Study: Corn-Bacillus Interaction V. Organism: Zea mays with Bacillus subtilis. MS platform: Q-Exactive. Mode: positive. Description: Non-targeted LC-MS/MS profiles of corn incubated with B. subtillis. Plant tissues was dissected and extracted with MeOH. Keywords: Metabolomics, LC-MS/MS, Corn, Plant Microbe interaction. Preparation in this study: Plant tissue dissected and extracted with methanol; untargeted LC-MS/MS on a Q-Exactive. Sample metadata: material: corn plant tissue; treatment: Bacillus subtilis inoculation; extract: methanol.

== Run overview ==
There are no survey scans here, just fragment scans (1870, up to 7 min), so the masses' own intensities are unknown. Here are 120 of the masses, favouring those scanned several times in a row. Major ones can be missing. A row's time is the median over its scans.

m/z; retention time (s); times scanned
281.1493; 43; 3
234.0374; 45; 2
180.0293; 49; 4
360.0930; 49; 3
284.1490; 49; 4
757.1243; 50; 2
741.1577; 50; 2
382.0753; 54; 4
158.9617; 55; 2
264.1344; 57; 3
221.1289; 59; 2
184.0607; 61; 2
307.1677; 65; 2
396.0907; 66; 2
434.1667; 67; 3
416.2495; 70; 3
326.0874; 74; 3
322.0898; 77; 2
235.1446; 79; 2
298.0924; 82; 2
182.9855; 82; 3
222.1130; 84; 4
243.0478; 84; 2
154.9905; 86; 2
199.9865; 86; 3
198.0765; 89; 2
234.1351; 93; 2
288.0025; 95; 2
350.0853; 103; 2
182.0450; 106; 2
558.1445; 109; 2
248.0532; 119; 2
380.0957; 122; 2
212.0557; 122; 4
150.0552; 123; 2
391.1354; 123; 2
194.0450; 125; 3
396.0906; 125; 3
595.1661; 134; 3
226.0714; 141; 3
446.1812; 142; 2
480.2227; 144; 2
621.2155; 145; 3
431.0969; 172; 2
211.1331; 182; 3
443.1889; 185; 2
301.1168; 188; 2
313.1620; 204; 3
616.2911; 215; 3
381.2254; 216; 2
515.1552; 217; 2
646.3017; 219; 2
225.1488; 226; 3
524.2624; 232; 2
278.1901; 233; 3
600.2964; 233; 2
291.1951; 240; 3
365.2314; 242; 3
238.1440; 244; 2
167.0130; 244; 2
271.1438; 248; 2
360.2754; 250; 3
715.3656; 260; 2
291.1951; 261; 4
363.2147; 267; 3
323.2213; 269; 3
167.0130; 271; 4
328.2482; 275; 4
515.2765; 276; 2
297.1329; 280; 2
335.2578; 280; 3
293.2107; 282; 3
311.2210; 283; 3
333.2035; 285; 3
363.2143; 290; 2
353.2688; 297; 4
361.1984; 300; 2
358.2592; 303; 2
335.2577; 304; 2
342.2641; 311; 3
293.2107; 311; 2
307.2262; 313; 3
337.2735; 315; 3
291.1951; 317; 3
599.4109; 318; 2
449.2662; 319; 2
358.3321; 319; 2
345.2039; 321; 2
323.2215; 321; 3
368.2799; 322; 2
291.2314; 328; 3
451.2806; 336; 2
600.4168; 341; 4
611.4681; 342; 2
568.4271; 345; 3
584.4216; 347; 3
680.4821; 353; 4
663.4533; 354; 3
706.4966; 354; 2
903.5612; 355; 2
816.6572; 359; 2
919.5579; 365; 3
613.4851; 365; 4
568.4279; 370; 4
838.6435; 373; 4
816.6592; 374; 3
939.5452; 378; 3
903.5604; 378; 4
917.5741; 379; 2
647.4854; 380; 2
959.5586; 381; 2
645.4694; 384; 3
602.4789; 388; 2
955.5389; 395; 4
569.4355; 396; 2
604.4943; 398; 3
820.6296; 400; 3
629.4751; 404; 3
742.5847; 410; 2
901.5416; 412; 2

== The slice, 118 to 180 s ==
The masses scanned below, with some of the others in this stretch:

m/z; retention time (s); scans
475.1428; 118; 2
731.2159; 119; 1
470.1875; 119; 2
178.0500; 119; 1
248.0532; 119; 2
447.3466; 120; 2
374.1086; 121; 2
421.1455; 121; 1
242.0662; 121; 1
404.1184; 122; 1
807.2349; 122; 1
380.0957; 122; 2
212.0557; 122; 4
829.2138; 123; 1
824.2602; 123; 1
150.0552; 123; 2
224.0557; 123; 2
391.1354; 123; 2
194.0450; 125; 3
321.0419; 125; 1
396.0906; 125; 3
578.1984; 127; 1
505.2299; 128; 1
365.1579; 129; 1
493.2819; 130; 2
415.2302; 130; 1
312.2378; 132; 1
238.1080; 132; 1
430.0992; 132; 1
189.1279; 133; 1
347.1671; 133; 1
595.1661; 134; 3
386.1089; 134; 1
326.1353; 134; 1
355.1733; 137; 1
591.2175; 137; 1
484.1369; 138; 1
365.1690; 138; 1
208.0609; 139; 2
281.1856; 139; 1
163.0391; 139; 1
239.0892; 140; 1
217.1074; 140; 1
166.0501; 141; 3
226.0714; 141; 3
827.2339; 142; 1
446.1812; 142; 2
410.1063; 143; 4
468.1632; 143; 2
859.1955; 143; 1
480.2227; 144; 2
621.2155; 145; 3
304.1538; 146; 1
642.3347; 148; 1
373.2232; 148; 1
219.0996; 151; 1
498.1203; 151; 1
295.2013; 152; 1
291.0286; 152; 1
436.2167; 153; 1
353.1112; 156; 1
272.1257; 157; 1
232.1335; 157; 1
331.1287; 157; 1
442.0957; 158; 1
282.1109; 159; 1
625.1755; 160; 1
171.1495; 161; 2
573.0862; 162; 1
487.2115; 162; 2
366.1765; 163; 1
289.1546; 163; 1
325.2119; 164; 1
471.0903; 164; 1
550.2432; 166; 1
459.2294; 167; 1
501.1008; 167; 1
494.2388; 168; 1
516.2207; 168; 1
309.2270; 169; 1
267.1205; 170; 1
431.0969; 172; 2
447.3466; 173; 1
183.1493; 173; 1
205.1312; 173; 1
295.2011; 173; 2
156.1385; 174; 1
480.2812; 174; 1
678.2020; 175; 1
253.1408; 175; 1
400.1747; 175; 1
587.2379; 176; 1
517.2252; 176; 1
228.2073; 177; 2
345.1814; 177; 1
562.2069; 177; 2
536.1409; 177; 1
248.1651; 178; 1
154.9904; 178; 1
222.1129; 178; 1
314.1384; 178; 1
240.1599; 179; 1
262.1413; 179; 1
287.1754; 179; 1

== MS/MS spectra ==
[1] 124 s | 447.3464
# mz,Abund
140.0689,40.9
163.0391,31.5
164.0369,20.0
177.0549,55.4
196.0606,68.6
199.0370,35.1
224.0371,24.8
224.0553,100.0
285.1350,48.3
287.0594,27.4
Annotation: The ion is C28H47O4+. Some main peaks are unassigned, so the spectrum may be mixed.

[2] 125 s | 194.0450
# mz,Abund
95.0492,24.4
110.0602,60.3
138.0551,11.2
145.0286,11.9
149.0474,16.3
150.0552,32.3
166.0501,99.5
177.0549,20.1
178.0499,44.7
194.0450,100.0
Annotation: The ion is C9H8NO4+. Estimated probability 1.00.
Peaks: m/z 194.0450 C9H8NO4+ (precursor); m/z 166.0501 C8H8NO3+ (CO lost); m/z 150.0552 C8H8NO2+ (CO2 lost); m/z 149.0474 C8H7NO2+•; m/z 138.0551 C7H8NO2+ (C2O2 lost); m/z 110.0602 C6H8NO+ (C3O3 lost); m/z 95.0492 C6H7O+ (C3HNO3 lost)

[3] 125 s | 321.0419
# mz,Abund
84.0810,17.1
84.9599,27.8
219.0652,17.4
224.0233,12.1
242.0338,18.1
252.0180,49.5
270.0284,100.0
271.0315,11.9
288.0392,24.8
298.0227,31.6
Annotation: Likely calcium adduct ion: CaC12H13N2O6+. Estimated probability 0.53.

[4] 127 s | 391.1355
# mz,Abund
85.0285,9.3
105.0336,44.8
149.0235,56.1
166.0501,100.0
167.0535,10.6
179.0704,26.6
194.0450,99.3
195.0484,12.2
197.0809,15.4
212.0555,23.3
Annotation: [M+NH4]+ of C15H19NO10; probably DIMBOA + O-Hex, COc1ccc2c(c1)OC(OC1OC(CO)C(O)C(O)C1O)C(=O)N2O or a near isomer. Estimated probability 0.86. Class: Organooxygen compounds.
Peaks: m/z 212.0555 C9H10NO5+; m/z 197.0809 C10H13O4+; m/z 194.0450 C9H8NO4+; m/z 179.0704 C10H11O3+; m/z 166.0501 C8H8NO3+; m/z 149.0235 C8H5O3+; m/z 105.0336 C7H5O+; m/z 85.0285 C4H5O2+

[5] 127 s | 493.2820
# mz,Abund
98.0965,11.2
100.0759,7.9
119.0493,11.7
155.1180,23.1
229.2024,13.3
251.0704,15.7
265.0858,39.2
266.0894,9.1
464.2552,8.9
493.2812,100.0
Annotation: Tentatively O=C1C2c3cc(ccc3OC2c2ccc(O)cc2)C2CC(O)=NCCCN1CCCCNCCCN2 or a related isomer (C28H36N4O4, [M+H]+). Estimated probability 0.52. Class: 2-arylbenzofuran flavonoids.
Peaks: m/z 493.2812 C28H37N4O4+ (precursor); m/z 464.2552 C27H34N3O4+ (CH3N lost); m/z 265.0858 C17H13O3+; m/z 251.0704 C16H11O3+; m/z 229.2024 C11H25N4O+; m/z 155.1180 C8H15N2O+; m/z 119.0493 C8H7O+; m/z 100.0759 C5H10NO+; m/z 98.0965 C6H12N+
Ranked candidates for C28H36N4O4 [M+H]+: O=C1C2c3cc(ccc3OC2c2ccc(O)cc2)C2CC(O)=NCCCN1CCCCNCCCN2, p=0.35; O=C1CC2NCCCNCCCCN(CCCN1)C(=O)C=Cc1ccc(O)c(c1)Oc1ccc2cc1, p=0.12; O=C1CC2NCCCNCCCCN(CCCN1)C(=O)C1c3c(cccc32)OC1c1ccc(O)cc1, p=0.11; O=C1CC2NCCCCNCCCN(CCCN1)C(=O)C1c3cc2ccc3OC1c1ccc(O)cc1, p=0.06; other, p=0.36

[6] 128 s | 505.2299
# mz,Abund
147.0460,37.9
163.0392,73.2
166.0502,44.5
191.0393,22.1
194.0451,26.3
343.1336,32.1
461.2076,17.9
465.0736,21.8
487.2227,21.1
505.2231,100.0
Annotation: Formula: undetermined. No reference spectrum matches.

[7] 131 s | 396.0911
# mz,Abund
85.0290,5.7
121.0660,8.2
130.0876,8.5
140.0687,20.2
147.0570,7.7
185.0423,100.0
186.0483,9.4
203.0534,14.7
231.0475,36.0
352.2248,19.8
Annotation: Appears at about the same time as scan 4, and together they fit one molecule, C15H19NO10, as [M+NH4]+ there and [M+Na]+ here. Tentatively DIMBOA + O-Hex, COc1ccc2c(c1)OC(OC1OC(CO)C(O)C(O)C1O)C(=O)N2O or a related isomer (C15H19NO10, [M+Na]+). This scan alone may not settle the call. Estimated probability 0.67.
Peaks: m/z 231.0475 C7H12NaO7+; m/z 203.0534 C6H12NaO6+; m/z 185.0423 C6H10NaO5+; m/z 140.0687 C5H11NNaO2+; m/z 85.0290 C4H5O2+

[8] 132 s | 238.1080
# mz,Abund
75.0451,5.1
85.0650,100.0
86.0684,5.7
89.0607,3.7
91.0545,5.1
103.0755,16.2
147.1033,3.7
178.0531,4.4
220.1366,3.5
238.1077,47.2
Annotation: Best ion formula, uncertain: C12H16NO4+. Estimated probability 0.52.
Peaks: m/z 238.1077 C12H16NO4+ (precursor); m/z 103.0755 C5H11O2+; m/z 91.0545 C7H7+; m/z 85.0650 C5H9O+; m/z 75.0451 C3H7O2+

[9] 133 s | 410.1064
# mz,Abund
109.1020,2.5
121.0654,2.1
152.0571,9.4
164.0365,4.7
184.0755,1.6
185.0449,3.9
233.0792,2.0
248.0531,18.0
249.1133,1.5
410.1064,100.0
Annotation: Ion C16H21NNaO10+, likely [M+Na]+ of C16H21NO10; structure open. This scan alone may not settle the call. Estimated probability 0.74.
Peaks: m/z 410.1064 C16H21NNaO10+ (precursor); m/z 249.1133 C14H17O4+; m/z 248.0531 C10H11NNaO5+; m/z 233.0792 C11H14NaO4+; m/z 185.0449 C8H9O5+; m/z 184.0755 C12H10NO+; m/z 121.0654 C8H9O+; m/z 109.1020 C8H13+

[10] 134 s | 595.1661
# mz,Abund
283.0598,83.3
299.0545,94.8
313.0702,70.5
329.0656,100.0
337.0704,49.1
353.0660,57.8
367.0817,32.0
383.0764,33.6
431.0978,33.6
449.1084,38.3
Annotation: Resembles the [M+H-H2O]+ spectrum of Neoeriocitrin (CC1OC(OC2C(Oc3cc(O)c4c(c3)OC(c3ccc(O)c(O)c3)CC4=O)OC(CO)C(O)C2O)C(O)C(O)C1O, m/z 579.1708); the precursor differs by +O. (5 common, 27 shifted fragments) Ion formula C27H31O15+. Reads as an extra oxygen (hydroxylated or oxidized form). Treat the relationship as a lead only.
Peaks: m/z 449.1084 C21H21O11+; m/z 431.0978 C21H19O10+; m/z 383.0764 C20H15O8+; m/z 367.0817 C20H15O7+; m/z 353.0660 C19H13O7+; m/z 337.0704 C19H13O6+; m/z 329.0656 C17H13O7+; m/z 313.0702 C17H13O6+; m/z 299.0545 C16H11O6+; m/z 283.0598 C16H11O5+

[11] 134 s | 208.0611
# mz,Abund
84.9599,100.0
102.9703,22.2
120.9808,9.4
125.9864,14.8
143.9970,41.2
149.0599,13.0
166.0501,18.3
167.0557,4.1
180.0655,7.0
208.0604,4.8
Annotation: Likely calcium adduct ion: CaC4H14N3O4+. Estimated probability 0.65.

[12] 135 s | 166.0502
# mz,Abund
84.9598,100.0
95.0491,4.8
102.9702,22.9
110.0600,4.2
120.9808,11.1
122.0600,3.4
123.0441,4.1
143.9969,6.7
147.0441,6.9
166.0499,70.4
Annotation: The ion is C8H8NO3+. May be an in-source fragment. Some main peaks are unassigned, so the spectrum may be mixed.

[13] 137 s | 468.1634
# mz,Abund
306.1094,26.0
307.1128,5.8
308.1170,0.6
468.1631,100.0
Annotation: Best ion formula, uncertain: C23H27NNaO8+. This scan alone may not settle the call. Estimated probability 0.86.
Peaks: m/z 468.1631 C23H27NNaO8+ (precursor); m/z 306.1094 C17H17NNaO3+

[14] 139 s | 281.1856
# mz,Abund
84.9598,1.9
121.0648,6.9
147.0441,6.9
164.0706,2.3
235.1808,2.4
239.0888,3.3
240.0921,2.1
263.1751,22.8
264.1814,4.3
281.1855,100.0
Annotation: The ion is C15H25N2O3+. Estimated probability 0.99.
Peaks: m/z 281.1855 C15H25N2O3+ (precursor); m/z 263.1751 C15H23N2O2+ (H2O lost); m/z 235.1808 C14H23N2O+ (CH2O2 lost); m/z 164.0706 C9H10NO2+; m/z 147.0441 C9H7O2+; m/z 121.0648 C8H9O+

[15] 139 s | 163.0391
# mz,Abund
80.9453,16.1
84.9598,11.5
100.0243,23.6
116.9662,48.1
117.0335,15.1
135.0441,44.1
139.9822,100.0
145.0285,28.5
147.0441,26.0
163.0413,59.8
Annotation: Neutral losses: H2O to 145.0285, CO to 135.0441, CH2O2 to 117.0335. Formula: undetermined. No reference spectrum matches.

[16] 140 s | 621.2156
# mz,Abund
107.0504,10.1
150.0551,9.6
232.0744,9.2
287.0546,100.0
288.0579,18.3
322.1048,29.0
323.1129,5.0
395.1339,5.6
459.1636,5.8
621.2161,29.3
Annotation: Tentatively COc1cc(C=CCO)cc(OC)c1OC(CO)C(O)c1cc(OC)c(OC2OC(CO)C(O)C(O)C2O)c(OC)c1 or a related isomer (C28H38O14, [M+Na]+). Estimated probability 0.51.
Peaks: m/z 621.2161 C28H38NaO14+ (precursor); m/z 459.1636 C22H28NaO9+; m/z 323.1129 C16H19O7+; m/z 322.1048 C16H18O7+•
Ranked candidates for C28H38O14 [M+Na]+: COc1cc(C=CCO)cc(OC)c1OC(CO)C(O)c1cc(OC)c(OC2OC(CO)C(O)C(O)C2O)c(OC)c1, p=0.07; COc1cc(C(O)C(COC2OC(CO)C(O)C(O)C2O)Oc2c(OC)cc(CC=CO)cc2OC)cc(OC)c1O, p=0.05; other, p=0.88

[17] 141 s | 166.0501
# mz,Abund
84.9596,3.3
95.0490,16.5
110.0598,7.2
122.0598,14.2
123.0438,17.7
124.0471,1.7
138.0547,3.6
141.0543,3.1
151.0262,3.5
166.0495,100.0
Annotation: Tentative: Coixol (C8H7NO3, [M+H]+), COc1ccc2[nH]c(=O)oc2c1, or a close isomer. (Benzoxazoles).
Peaks: m/z 166.0495 C8H8NO3+ (precursor); m/z 151.0262 C7H5NO3+•; m/z 138.0547 C7H8NO2+ (CO lost); m/z 123.0438 C7H7O2+ (HNCO lost); m/z 122.0598 C7H8NO+ (CO2 lost); m/z 110.0598 C6H8NO+ (C2O2 lost); m/z 95.0490 C6H7O+ (C2HNO2 lost)

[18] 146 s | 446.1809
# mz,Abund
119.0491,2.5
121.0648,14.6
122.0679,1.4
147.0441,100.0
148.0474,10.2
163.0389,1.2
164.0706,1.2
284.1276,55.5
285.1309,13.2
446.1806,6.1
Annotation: Tentatively O=C(C=Cc1ccc(OC2OC(CO)C(O)C(O)C2O)cc1)NCCc1ccc(O)cc1 or a related isomer (C23H27NO8, [M+H]+). Estimated probability 0.52. Class: Organooxygen compounds.
Peaks: m/z 446.1806 C23H28NO8+ (precursor); m/z 284.1276 C17H18NO3+; m/z 147.0441 C9H7O2+; m/z 121.0648 C8H9O+

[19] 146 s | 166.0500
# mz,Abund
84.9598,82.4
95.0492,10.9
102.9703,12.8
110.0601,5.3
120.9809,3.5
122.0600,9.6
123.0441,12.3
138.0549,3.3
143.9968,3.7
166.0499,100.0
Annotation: Best ion formula, uncertain: C8H8NO3+. May be an in-source fragment.

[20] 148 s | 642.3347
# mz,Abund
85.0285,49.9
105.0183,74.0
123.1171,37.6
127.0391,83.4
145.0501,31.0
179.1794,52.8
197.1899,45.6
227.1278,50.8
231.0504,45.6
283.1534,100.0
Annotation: The ion is C28H52NO15+. Estimated probability 0.99. Class: Prenol lipids.
Peaks: m/z 283.1534 C15H23O5+; m/z 231.0504 C9H11O7+; m/z 227.1278 C12H19O4+; m/z 197.1899 C13H25O+; m/z 179.1794 C13H23+; m/z 145.0501 C6H9O4+; m/z 127.0391 C6H7O3+; m/z 123.1171 C9H15+; m/z 105.0183 C3H5O4+; m/z 85.0285 C4H5O2+

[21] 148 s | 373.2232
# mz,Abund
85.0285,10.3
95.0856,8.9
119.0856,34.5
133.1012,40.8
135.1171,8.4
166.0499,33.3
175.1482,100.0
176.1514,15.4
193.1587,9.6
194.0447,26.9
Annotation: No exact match. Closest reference: Linarionoside B, CC1=C(CCC(C)OC2OC(CO)C(O)C(O)C2O)C(C)(C)CC(O)C1 ([M+H]+ 375.2377), shifted by -2.0157 (-H2). 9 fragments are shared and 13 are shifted. So [M+H]+ of C19H32O7. Treat the relationship as a lead only.
Peaks: m/z 193.1587 C13H21O+; m/z 175.1482 C13H19+; m/z 135.1171 C10H15+; m/z 133.1012 C10H13+; m/z 119.0856 C9H11+; m/z 95.0856 C7H11+; m/z 85.0285 C4H5O2+

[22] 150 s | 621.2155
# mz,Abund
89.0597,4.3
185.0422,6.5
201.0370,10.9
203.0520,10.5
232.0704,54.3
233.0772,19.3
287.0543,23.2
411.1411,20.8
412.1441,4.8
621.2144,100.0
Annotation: Ion C28H38NaO14+, likely [M+Na]+ of C28H38O14; structure open. Estimated probability 0.90.
Peaks: m/z 621.2144 C28H38NaO14+ (precursor); m/z 411.1411 C21H24NaO7+; m/z 233.0772 C11H14NaO4+; m/z 232.0704 C11H13NaO4+•; m/z 203.0520 C6H12NaO6+; m/z 201.0370 C6H10NaO6+; m/z 185.0422 C6H10NaO5+; m/z 89.0597 C4H9O2+
Ranked candidates for C28H38O14 [M+Na]+: COc1cc(C(O)C(COC2OC(CO)C(O)C(O)C2O)Oc2c(OC)cc(CC=CO)cc2OC)cc(OC)c1O, p=0.10; COc1cc(C(OC2OC(CO)C(O)C(O)C2O)C(CO)Oc2c(OC)cc(C=CCO)cc2OC)cc(OC)c1O, p=0.09; COc1cc(C=CCO)cc(OC)c1OC(CO)C(O)c1cc(OC)c(OC2OC(CO)C(O)C(O)C2O)c(OC)c1, p=0.04; other, p=0.77

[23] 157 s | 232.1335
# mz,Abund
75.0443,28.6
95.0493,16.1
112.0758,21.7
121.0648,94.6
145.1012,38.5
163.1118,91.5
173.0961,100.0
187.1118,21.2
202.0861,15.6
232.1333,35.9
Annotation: The ion is C14H18NO2+. Estimated probability 0.98.
Peaks: m/z 232.1333 C14H18NO2+ (precursor); m/z 202.0861 C12H12NO2+ (C2H6 lost); m/z 187.1118 C13H15O+ (CH3NO lost); m/z 173.0961 C12H13O+ (C2H5NO lost); m/z 163.1118 C11H15O+ (C3H3NO lost); m/z 145.1012 C11H13+ (C3H5NO2 lost); m/z 121.0648 C8H9O+; m/z 112.0758 C6H10NO+; m/z 95.0493 C6H7O+; m/z 75.0443 C3H7O2+

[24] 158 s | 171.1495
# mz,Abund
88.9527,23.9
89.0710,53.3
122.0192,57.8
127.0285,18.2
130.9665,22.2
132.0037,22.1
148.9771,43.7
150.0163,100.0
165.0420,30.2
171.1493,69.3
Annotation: Best ion formula, uncertain: C9H19N2O+. The call may need more than this one scan. Some main peaks are unassigned, so the spectrum may be mixed.

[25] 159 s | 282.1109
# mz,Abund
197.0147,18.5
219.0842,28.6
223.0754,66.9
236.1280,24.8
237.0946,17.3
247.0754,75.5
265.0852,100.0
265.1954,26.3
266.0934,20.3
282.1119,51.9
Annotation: Neutral losses: NH3 to 265.0852. Candidate ion formulas, none certain: C17H16NO3+ 0.60. Assuming C17H16NO3+: fragment formulas: 265.0852 C17H13O3+, 247.0754 C17H11O2+, 223.0754 C15H11O2+. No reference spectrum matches.

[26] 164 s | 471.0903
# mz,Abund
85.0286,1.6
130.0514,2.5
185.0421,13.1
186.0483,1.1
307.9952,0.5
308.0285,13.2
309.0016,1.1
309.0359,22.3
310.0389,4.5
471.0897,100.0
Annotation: The ion is C21H20NaO11+. Estimated probability 0.99. Class: Flavonoids.
Peaks: m/z 471.0897 C21H20NaO11+ (precursor); m/z 309.0359 C15H10NaO6+; m/z 308.0285 C15H9NaO6+•; m/z 185.0421 C6H10NaO5+; m/z 85.0286 C4H5O2+

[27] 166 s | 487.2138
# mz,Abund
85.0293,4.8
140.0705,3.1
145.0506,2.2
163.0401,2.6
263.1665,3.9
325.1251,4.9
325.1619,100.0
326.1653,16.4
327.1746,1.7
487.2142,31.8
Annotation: Ion C21H36NaO11+, likely [M+Na]+ of C21H36O11; structure open. Estimated probability 0.92.
Peaks: m/z 487.2142 C21H36NaO11+ (precursor); m/z 325.1619 C15H26NaO6+; m/z 325.1251 C14H22NaO7+; m/z 85.0293 C4H5O2+

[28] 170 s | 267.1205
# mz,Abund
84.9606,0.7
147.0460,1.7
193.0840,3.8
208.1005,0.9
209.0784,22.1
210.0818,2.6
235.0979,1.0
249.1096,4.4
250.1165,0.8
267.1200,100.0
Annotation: Ion C12H20NaO5+, likely [M+Na]+ of C12H20O5; structure open. Estimated probability 0.91.
Peaks: m/z 267.1200 C12H20NaO5+ (precursor); m/z 249.1096 C12H18NaO4+ (H2O lost); m/z 209.0784 C9H14NaO4+ (C3H6O lost); m/z 193.0840 C9H14NaO3+ (C3H6O2 lost)

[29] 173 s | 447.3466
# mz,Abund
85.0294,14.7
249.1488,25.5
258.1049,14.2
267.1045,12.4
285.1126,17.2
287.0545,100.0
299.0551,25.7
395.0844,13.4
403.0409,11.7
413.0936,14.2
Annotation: Best ion formula, uncertain: C28H47O4+. This scan alone may not settle the call. Some main peaks are unassigned, so the spectrum may be mixed.

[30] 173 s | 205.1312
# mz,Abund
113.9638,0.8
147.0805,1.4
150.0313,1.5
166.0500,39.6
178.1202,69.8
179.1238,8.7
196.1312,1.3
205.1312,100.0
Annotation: Best ion formula, uncertain: C10H18N2NaO+. Estimated probability 0.64.
Peaks: m/z 205.1312 C10H18N2NaO+ (precursor); m/z 178.1202 C9H17NNaO+ (HCN lost)

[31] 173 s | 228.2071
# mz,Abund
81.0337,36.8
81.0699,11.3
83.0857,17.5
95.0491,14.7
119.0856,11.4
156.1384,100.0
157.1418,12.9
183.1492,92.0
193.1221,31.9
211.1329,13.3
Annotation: Best ion formula, uncertain: C12H26N3O+. This scan alone may not settle the call. Estimated probability 0.84.
Peaks: m/z 183.1492 C10H19N2O+ (C2H7N lost); m/z 156.1384 C9H18NO+ (C3H8N2 lost); m/z 119.0856 C9H11+; m/z 95.0491 C6H7O+; m/z 83.0857 C6H11+; m/z 81.0699 C6H9+; m/z 81.0337 C5H5O+

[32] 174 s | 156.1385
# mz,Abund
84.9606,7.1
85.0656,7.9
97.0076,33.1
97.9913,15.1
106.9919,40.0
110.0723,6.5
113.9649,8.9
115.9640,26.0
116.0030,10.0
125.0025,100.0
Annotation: The ion is C9H18NO+. May be an in-source fragment. Some main peaks are unassigned, so the spectrum may be mixed.

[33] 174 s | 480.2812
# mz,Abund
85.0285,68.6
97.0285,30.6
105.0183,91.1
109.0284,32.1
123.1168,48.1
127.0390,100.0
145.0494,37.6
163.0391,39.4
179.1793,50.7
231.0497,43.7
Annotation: Ion C22H42NO10+, likely [M+NH4]+ of C22H38O10; structure open. Estimated probability 0.98.
Peaks: m/z 231.0497 C9H11O7+; m/z 179.1793 C13H23+; m/z 163.0391 C9H7O3+; m/z 145.0494 C6H9O4+; m/z 127.0390 C6H7O3+; m/z 123.1168 C9H15+; m/z 109.0284 C6H5O2+; m/z 105.0183 C3H5O4+; m/z 97.0285 C5H5O2+; m/z 85.0285 C4H5O2+

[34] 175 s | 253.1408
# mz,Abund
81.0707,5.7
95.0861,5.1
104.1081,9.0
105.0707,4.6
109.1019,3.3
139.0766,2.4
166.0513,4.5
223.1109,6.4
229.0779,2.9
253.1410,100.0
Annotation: Best ion formula, uncertain: C12H22NaO4+. This scan alone may not settle the call.

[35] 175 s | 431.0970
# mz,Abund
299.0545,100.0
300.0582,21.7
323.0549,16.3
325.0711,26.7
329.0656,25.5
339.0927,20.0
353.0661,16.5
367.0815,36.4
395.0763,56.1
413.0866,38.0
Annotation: Ion C21H19O10+, likely [M+H]+ of C21H18O10; structure open. Estimated probability 0.89. Class: Flavonoids.
Peaks: m/z 413.0866 C21H17O9+ (H2O lost); m/z 395.0763 C21H15O8+ (2 H2O lost); m/z 367.0815 C20H15O7+ (CH2O2 + H2O lost); m/z 353.0661 C19H13O7+ (C2H6O3 lost); m/z 329.0656 C17H13O7+; m/z 325.0711 C18H13O6+; m/z 323.0549 C18H11O6+; m/z 299.0545 C16H11O6+
Ranked candidates for C21H18O10 [M+H]+: Derhamnosylmaysin, CC1OC(c2c(O)cc3oc(-c4ccc(O)c(O)c4)cc(=O)c3c2O)C(O)C(O)C1=O, p=0.12; other, p=0.88

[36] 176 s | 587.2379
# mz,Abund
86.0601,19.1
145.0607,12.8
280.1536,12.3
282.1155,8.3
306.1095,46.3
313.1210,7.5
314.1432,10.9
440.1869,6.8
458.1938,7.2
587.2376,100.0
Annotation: Neutral losses: C5H7NO3 to 458.1938. Small ions: 145.0607 C5H9N2O3+, 86.0601 C4H8NO+. Candidate ion formulas, none certain: C33H35N2O8+ 0.17. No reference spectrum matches.

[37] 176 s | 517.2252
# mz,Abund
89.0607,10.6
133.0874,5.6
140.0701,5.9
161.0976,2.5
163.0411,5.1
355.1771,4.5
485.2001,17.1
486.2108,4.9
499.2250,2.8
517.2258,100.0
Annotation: Ion C22H38NaO12+, likely [M+Na]+ of C22H38O12; structure open. This scan alone may not settle the call. Estimated probability 0.74.
Peaks: m/z 517.2258 C22H38NaO12+ (precursor); m/z 485.2001 C21H34NaO11+ (CH4O lost); m/z 355.1771 C18H27O7+; m/z 89.0607 C4H9O2+

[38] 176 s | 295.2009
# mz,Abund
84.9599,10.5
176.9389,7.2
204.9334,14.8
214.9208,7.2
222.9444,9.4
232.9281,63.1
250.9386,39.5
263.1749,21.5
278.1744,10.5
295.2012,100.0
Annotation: Neutral losses: NH3 to 278.1744, CH4O to 263.1749. Formula: undetermined. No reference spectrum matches.

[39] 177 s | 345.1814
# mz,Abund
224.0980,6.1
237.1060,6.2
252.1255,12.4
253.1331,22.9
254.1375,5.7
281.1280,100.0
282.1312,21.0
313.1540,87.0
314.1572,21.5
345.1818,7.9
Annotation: Ion C19H25N2O4+, likely [M+H]+ of C19H24N2O4; structure open. Estimated probability 0.86.
Peaks: m/z 345.1818 C19H25N2O4+ (precursor); m/z 313.1540 C18H21N2O3+ (CH4O lost); m/z 281.1280 C17H17N2O2+; m/z 253.1331 C16H17N2O+ (C3H8O3 lost); m/z 252.1255 C16H16N2O+•

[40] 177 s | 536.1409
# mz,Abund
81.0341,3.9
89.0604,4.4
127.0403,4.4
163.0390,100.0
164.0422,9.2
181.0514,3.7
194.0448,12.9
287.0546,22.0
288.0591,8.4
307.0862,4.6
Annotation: Ion C24H26NO13+, likely [M+NH4]+ of C24H22O13; structure open. Estimated probability 0.86.
Peaks: m/z 287.0546 C15H11O6+; m/z 194.0448 C9H8NO4+; m/z 163.0390 C9H7O3+; m/z 89.0604 C4H9O2+

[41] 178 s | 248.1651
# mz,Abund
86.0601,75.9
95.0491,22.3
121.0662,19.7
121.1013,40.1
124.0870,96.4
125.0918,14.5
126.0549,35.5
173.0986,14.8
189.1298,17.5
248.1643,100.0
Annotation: Best ion formula, uncertain: C15H22NO2+.

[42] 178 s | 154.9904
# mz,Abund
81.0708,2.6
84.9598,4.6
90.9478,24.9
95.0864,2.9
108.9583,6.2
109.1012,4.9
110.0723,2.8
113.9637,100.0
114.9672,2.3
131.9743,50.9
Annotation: Likely inorganic or metal-containing ion. Estimated probability 0.80.

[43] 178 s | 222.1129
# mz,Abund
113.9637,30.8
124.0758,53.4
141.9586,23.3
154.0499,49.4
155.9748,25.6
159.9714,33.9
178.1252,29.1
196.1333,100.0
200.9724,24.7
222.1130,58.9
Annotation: The ion is C12H16NO3+. This scan alone may not settle the call.

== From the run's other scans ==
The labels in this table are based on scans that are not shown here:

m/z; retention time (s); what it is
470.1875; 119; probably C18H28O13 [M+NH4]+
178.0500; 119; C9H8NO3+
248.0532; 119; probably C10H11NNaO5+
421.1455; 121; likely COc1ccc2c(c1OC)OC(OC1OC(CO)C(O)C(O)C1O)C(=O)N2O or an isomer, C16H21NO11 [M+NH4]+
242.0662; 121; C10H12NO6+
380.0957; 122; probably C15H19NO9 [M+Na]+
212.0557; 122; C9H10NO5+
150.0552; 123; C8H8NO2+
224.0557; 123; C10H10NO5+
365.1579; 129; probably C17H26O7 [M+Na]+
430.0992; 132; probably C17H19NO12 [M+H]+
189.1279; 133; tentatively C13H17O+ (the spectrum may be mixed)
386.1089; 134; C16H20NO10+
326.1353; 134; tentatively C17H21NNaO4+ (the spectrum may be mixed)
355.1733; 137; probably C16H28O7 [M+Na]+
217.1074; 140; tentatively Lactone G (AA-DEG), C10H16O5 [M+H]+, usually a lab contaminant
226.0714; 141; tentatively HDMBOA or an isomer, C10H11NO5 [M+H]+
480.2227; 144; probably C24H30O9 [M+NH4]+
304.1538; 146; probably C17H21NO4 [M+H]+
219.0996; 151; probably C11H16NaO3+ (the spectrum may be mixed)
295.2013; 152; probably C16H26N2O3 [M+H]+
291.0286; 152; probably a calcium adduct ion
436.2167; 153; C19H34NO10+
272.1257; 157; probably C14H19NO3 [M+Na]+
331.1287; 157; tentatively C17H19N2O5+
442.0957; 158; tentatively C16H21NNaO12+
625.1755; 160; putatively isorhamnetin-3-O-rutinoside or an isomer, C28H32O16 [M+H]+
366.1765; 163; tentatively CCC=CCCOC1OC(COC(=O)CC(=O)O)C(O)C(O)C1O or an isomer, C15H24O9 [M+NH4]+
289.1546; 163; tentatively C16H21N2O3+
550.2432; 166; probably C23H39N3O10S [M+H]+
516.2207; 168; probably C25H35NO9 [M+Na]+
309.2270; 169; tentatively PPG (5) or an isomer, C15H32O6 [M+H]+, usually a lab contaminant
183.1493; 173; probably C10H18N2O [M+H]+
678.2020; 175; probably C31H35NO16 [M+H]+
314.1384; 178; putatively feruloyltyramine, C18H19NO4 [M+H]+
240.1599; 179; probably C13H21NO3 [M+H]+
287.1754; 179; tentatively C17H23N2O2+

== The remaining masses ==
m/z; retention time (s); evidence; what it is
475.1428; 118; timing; probably [M+Na]+ of the molecule that gives 470.1875 (C18H28O13)
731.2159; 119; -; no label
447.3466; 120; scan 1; probably C28H47O4+ (the spectrum may be mixed)
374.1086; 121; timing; probably [M+H]+ of the molecule that gives 391.1354 (likely DIMBOA + O-Hex or an isomer)
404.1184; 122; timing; probably [M+H]+ of the molecule that gives 421.1455 (C16H21NO11)
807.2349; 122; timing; probably [2M+H]+ of the molecule that gives 421.1455 (C16H21NO11)
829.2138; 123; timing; probably [2M+Na]+ of the molecule that gives 421.1455 (C16H21NO11)
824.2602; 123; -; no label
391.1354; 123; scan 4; likely DIMBOA + O-Hex or an isomer, C15H19NO10 [M+NH4]+
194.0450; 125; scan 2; C9H8NO4+
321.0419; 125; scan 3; probably a calcium adduct ion
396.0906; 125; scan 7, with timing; probably [M+Na]+ of the molecule that gives 391.1354 (likely DIMBOA + O-Hex or an isomer)
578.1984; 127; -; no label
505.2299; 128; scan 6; no label
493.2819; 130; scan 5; tentatively O=C1C2c3cc(ccc3OC2c2ccc(O)cc2)C2CC(O)=NCCCN1CCCCNCCCN2 or an isomer, C28H36N4O4 [M+H]+
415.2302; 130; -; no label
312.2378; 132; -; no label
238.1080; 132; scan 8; tentatively C12H16NO4+
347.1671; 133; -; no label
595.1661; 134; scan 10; C27H31O15+
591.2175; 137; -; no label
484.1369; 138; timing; probably [M+K]+ of the molecule that gives 446.1812 (C23H27NO8)
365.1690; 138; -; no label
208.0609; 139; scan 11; probably a calcium adduct ion
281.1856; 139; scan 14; C15H25N2O3+
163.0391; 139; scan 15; no label
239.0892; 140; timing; probably [M+Na]+ of the molecule that gives 217.1074 (tentatively Lactone G (AA-DEG)), usually a lab contaminant
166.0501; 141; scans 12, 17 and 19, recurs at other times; tentatively Coixol or an isomer, C8H7NO3 [M+H]+ (perhaps background, or a peak's tail)
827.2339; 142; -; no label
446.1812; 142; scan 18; tentatively O=C(C=Cc1ccc(OC2OC(CO)C(O)C(O)C2O)cc1)NCCc1ccc(O)cc1 or an isomer, C23H27NO8 [M+H]+
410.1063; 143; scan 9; probably C16H21NO10 [M+Na]+
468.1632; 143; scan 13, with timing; probably [M+Na]+ of the molecule that gives 446.1812 (C23H27NO8)
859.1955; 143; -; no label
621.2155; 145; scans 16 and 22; tentatively COc1cc(C=CCO)cc(OC)c1OC(CO)C(O)c1cc(OC)c(OC2OC(CO)C(O)C(O)C2O)c(OC)c1 or an isomer, C28H38O14 [M+Na]+
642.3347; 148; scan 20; C28H52NO15+
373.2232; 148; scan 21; probably C19H32O7 [M+H]+
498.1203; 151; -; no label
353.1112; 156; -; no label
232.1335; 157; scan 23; C14H18NO2+
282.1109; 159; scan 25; no label
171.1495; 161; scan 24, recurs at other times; tentatively C9H19N2O+ (the spectrum may be mixed) (perhaps background, or a peak's tail)
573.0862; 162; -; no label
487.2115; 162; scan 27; probably C21H36O11 [M+Na]+
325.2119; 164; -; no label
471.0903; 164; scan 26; C21H20NaO11+
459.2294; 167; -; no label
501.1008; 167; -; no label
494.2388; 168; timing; probably [M+H]+ of the molecule that gives 516.2207 (C25H35NO9)
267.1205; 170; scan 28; probably C12H20O5 [M+Na]+
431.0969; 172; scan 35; probably C21H18O10 [M+H]+
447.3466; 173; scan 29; tentatively C28H47O4+ (the spectrum may be mixed)
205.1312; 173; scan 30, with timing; probably [M+Na]+ of the molecule that gives 183.1493 (C10H18N2O)
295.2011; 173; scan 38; no label
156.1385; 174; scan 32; probably C9H18NO+ (the spectrum may be mixed)
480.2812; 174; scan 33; probably C22H38O10 [M+NH4]+
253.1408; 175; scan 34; tentatively C12H22NaO4+
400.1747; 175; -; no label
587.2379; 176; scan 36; no label
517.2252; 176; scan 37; probably C22H38O12 [M+Na]+
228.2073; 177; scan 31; tentatively C12H26N3O+
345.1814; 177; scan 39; probably C19H24N2O4 [M+H]+
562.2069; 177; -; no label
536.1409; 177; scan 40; probably C24H22O13 [M+NH4]+
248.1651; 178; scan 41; tentatively C15H22NO2+
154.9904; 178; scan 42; probably an inorganic or metal-containing ion
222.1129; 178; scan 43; probably C12H16NO3+
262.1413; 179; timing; probably [M+Na]+ of the molecule that gives 240.1599 (C13H21NO3)

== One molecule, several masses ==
- At 119 s, 2 masses probably come from one molecule, C18H28O13: 470.1875 [M+NH4]+ and 475.1428 [M+Na]+.
- At 121 s, 4 masses probably come from one molecule, likely COc1ccc2c(c1OC)OC(OC1OC(CO)C(O)C(O)C1O)C(=O)N2O or an isomer (C16H21NO11): 421.1455 [M+NH4]+, 404.1184 [M+H]+, 807.2349 [2M+H]+ and 829.2138 [2M+Na]+.
- At 123 s, 3 masses probably come from one molecule, likely DIMBOA + O-Hex or an isomer (C15H19NO10): 391.1354 [M+NH4]+, 374.1086 [M+H]+ and 396.0906 [M+Na]+.
- At 140 s, 2 masses probably come from one molecule, tentatively Lactone G (AA-DEG) (C10H16O5), usually a lab contaminant: 217.1074 [M+H]+ and 239.0892 [M+Na]+.
- At 142 s, 3 masses probably come from one molecule, tentatively O=C(C=Cc1ccc(OC2OC(CO)C(O)C(O)C2O)cc1)NCCc1ccc(O)cc1 or an isomer (C23H27NO8): 446.1812 [M+H]+, 468.1632 [M+Na]+ and 484.1369 [M+K]+.
- At 168 s, 2 masses probably come from one molecule, C25H35NO9: 516.2207 [M+Na]+ and 494.2388 [M+H]+.
- At 173 s, 2 masses probably come from one molecule, C10H18N2O: 183.1493 [M+H]+ and 205.1312 [M+Na]+.
- At 179 s, 2 masses probably come from one molecule, C13H21NO3: 240.1599 [M+H]+ and 262.1413 [M+Na]+.